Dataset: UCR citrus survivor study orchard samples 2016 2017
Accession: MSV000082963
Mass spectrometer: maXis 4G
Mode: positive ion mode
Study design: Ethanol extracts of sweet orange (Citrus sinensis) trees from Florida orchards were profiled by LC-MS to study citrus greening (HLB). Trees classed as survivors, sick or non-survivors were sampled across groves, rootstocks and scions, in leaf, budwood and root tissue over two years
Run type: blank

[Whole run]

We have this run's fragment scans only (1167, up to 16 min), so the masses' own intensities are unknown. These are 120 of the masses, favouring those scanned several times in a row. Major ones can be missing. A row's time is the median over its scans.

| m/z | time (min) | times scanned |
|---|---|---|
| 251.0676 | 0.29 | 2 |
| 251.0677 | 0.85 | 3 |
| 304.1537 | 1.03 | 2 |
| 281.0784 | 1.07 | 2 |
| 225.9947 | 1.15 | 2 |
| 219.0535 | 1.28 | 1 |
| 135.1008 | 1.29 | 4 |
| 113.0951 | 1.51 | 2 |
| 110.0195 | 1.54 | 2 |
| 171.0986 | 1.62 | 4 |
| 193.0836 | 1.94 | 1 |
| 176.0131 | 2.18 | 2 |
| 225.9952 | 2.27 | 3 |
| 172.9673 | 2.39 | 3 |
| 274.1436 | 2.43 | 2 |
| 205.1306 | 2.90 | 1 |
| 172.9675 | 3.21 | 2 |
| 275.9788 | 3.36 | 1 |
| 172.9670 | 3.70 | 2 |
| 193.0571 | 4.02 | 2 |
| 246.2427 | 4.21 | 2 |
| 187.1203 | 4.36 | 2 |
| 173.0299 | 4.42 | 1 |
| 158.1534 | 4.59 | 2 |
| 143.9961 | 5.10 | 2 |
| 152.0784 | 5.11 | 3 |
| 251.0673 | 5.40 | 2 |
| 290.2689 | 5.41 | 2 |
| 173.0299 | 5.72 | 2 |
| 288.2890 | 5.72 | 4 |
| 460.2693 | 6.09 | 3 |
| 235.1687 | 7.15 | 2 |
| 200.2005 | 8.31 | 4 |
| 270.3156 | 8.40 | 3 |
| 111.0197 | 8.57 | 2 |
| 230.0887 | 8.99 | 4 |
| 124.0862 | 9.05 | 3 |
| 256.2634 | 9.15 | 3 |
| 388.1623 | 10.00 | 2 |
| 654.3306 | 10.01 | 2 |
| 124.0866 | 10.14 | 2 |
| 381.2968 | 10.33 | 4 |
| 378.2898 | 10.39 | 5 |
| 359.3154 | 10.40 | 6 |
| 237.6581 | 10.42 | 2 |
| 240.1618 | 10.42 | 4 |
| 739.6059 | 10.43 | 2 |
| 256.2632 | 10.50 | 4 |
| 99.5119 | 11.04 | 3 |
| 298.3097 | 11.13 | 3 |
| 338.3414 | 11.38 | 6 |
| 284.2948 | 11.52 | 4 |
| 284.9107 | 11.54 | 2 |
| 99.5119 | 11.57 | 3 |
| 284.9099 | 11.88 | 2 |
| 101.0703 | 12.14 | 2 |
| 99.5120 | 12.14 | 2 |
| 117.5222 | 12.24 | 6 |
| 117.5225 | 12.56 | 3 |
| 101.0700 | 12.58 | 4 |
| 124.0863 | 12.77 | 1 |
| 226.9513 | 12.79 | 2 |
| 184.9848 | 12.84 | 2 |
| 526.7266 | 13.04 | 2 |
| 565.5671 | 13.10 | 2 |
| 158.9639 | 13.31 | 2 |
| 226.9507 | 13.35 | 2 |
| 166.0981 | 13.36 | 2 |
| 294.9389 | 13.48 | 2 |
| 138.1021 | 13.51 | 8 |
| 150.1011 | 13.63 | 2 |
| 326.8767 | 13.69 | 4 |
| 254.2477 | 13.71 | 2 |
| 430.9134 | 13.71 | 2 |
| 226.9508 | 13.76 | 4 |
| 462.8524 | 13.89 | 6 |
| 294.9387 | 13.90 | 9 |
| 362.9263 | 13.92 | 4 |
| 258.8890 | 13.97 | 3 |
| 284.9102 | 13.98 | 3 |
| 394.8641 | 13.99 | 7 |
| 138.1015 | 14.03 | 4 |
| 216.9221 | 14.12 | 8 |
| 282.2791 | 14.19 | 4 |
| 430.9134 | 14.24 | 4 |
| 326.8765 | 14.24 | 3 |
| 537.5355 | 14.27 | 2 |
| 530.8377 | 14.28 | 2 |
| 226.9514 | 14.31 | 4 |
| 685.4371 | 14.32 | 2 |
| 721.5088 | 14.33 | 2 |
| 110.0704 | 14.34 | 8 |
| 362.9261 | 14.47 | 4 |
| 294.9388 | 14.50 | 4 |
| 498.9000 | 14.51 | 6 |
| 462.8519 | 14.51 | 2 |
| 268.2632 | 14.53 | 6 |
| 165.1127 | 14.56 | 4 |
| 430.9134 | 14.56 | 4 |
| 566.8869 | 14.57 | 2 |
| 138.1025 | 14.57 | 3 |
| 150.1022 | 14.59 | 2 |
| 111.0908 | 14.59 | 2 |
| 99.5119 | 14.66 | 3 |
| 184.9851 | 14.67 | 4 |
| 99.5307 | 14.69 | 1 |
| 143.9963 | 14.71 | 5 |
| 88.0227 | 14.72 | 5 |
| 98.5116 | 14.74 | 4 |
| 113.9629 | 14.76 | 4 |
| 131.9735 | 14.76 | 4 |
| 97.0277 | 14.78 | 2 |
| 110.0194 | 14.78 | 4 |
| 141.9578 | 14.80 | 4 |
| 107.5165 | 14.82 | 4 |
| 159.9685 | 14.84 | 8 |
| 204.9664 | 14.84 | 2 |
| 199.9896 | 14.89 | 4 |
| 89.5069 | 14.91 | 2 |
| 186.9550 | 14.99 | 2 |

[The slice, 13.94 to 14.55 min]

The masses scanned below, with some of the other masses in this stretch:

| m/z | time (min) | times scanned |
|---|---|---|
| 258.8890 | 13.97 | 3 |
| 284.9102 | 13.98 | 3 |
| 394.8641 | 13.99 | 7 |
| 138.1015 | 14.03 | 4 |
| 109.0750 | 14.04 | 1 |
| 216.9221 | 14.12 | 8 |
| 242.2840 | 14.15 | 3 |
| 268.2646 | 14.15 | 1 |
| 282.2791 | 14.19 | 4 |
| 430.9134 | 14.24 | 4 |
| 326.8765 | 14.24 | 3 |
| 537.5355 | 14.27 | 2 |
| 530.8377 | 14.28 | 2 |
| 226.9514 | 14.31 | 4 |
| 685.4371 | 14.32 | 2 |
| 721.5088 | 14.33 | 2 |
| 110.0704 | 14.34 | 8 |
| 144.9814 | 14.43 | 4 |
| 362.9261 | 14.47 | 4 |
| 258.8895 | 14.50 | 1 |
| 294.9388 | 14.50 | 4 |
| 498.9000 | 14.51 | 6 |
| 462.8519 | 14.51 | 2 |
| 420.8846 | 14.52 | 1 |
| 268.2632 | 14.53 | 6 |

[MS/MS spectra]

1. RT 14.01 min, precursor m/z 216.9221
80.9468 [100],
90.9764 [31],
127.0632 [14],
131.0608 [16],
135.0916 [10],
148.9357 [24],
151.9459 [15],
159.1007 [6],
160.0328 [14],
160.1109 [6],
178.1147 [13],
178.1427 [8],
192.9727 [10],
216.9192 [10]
Likely salt cluster ion: C2H2O4ClNa4+. Estimated probability 0.97.

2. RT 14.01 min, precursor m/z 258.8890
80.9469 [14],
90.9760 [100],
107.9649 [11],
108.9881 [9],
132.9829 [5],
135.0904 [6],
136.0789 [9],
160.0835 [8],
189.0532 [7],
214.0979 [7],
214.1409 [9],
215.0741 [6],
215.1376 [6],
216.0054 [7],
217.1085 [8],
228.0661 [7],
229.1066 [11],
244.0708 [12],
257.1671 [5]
Likely salt cluster ion: CH5O4Cl2Na3K+. This scan alone may not settle the call. Estimated probability 0.94.

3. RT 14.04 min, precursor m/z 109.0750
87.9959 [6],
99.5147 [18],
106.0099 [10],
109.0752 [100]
Ion formula probably C6H9N2+. This scan alone may not settle the call.

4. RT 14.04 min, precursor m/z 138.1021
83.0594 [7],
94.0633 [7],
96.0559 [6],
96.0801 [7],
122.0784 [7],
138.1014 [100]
Ion C7H12N3+, likely [M+H]+ of C7H11N3; structure open. Estimated probability 0.97.
Fragment ions:
- 138.1014 precursor
- 96.0801 C6H10N+ (loss of CH2N2)
- 96.0559 C4H6N3+ (loss of C3H6)
- 83.0594 C4H7N2+ (loss of C3H5N)
Possible structures for C7H11N3 [M+H]+ (probability):
- Isaxonine, CC(C)Nc1ncccn1, p=0.25
- 4-ethenyl-2,6-dimethyl-1H-triazine, C=CC1=NN(C)NC(C)=C1, p=0.11
- 1,5,7-triazatetracyclo[4.4.0.02,5.07,10]decane, C1CN2C1N1C3CCN3C21, p=0.08
- not listed, p=0.56

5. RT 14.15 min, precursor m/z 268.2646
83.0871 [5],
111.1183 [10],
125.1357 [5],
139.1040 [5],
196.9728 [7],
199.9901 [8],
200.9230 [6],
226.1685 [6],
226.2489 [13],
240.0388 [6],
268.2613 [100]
Ion formula C17H34NO+; adduct and structure open. This scan alone may not settle the call.

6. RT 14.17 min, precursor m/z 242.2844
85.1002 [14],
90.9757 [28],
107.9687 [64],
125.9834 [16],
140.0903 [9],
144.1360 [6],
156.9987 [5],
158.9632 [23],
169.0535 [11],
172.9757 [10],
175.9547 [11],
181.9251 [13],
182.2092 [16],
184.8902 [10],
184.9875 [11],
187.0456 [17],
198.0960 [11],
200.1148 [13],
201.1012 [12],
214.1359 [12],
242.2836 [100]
Ion formula probably C16H36N+. Much of the strong signal is not assigned to this ion.

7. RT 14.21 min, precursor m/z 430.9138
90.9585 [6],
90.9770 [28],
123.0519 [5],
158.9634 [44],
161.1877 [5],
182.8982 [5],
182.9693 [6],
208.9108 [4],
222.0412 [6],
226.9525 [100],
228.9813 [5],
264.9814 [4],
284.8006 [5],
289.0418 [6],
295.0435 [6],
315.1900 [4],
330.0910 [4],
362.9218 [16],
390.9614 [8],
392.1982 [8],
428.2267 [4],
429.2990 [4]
Reads as salt cluster ion. Estimated probability 0.80.

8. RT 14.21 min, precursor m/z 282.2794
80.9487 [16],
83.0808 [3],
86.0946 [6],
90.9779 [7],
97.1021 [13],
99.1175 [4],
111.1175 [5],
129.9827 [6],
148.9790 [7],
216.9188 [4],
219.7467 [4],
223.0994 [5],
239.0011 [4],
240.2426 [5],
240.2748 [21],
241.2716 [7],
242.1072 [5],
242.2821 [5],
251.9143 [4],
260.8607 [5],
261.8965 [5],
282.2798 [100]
Ion formula probably C18H36NO+. This scan alone may not settle the call.

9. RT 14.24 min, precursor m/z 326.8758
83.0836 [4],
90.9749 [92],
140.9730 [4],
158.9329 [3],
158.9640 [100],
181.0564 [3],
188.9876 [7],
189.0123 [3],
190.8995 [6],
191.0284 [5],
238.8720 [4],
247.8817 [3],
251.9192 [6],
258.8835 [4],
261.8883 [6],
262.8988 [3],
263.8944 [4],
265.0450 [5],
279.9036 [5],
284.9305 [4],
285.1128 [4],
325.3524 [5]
Likely salt cluster ion: C2H4O4Cl2F3Na3K+. This scan alone may not settle the call. Estimated probability 0.93.

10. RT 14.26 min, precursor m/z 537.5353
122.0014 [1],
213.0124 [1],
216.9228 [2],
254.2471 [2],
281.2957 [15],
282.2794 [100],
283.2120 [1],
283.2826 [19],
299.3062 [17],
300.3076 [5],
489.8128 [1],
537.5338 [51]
[M+H]+ of C34H68N2O2; a weak lead is N-[2-(hexadecanoylamino)ethyl]hexadecanamide, CCCCCCCCCCCCCCCC(=O)NCCNC(=O)CCCCCCCCCCCCCCC or something close to it. Estimated probability 0.68. Class: Fatty Acyls.
Fragment ions:
- 537.5338 precursor
- 299.3062 C18H39N2O+
- 282.2794 C18H36NO+
- 281.2957 C18H37N2+

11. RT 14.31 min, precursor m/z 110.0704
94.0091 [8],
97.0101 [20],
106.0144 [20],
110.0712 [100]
Ion formula C5H8N3+; adduct and structure open. This scan alone may not settle the call.

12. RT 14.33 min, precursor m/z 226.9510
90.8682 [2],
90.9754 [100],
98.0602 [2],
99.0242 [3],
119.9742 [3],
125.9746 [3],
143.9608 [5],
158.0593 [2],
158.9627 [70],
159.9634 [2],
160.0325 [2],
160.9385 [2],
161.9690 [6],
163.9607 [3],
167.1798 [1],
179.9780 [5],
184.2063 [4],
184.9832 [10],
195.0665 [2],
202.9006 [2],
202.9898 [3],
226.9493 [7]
Reads as salt cluster ion. Estimated probability 0.80.

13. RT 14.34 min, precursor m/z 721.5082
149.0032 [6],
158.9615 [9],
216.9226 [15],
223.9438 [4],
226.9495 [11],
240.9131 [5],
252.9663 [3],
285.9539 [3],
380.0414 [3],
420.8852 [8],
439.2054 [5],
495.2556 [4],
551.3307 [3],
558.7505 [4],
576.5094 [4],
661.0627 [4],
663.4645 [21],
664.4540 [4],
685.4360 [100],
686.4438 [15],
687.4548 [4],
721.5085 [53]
Ion formula probably C44H70N2O4P+. This ion alone may not settle the call. Much of the strong signal is not assigned to this ion.

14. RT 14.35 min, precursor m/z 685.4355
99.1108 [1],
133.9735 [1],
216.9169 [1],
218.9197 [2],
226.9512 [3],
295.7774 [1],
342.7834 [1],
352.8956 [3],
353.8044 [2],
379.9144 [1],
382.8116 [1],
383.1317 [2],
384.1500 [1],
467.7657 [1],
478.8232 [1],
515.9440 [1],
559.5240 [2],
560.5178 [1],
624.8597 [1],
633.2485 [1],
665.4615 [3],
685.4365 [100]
Ion formula C42H63NaO4P+; adduct and structure open. This ion alone may not settle the call.

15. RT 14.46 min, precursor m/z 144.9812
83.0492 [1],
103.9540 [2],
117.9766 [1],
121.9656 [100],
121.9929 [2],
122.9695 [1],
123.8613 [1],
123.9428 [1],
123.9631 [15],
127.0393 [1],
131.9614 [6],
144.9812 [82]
Reads as inorganic or metal-containing ion. Estimated probability 0.80.

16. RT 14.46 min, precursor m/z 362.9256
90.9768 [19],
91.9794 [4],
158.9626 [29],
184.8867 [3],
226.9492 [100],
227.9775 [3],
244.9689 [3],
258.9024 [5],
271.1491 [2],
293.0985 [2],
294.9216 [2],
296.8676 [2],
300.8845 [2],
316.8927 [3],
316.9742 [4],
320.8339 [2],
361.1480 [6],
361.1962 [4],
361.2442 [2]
Reads as salt cluster ion. Estimated probability 0.80.

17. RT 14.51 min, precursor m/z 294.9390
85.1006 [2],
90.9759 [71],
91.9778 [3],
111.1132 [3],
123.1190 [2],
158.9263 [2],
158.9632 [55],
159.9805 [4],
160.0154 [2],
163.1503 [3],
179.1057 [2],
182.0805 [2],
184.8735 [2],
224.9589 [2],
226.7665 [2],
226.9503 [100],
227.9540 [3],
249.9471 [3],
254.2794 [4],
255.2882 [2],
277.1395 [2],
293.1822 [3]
Reads as salt cluster ion. Estimated probability 0.97.

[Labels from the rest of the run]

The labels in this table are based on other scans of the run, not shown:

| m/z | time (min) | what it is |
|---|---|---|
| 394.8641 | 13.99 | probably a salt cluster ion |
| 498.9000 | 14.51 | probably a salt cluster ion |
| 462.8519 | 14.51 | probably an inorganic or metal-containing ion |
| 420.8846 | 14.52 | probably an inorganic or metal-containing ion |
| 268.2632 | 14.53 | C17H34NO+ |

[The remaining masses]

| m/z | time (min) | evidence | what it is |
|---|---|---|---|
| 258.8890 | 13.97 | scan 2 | probably a salt cluster ion |
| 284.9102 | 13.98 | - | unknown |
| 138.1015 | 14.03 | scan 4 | probably C7H11N3 [M+H]+ |
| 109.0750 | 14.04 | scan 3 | tentatively C6H9N2+ |
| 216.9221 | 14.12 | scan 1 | probably a salt cluster ion |
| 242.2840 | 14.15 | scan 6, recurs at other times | tentatively C16H36N+ (the spectrum may be mixed) (perhaps background, or a peak's tail) |
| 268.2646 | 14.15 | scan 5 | probably C17H34NO+ |
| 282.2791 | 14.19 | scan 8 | tentatively C18H36NO+ |
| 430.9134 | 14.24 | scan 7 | probably a salt cluster ion |
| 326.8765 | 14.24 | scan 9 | probably a salt cluster ion |
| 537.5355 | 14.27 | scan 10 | tentatively N-[2-(hexadecanoylamino)ethyl]hexadecanamide or an isomer, C34H68N2O2 [M+H]+, usually a lab contaminant |
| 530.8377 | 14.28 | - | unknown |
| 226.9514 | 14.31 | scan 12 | probably a salt cluster ion |
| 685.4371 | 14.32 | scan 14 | probably C42H63NaO4P+ |
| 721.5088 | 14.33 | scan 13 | tentatively C44H70N2O4P+ (the spectrum may be mixed) |
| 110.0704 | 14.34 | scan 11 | probably C5H8N3+ |
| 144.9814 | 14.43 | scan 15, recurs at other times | probably an inorganic or metal-containing ion (perhaps background, or a peak's tail) |
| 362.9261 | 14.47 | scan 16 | probably a salt cluster ion |
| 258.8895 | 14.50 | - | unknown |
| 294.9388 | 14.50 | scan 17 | probably a salt cluster ion |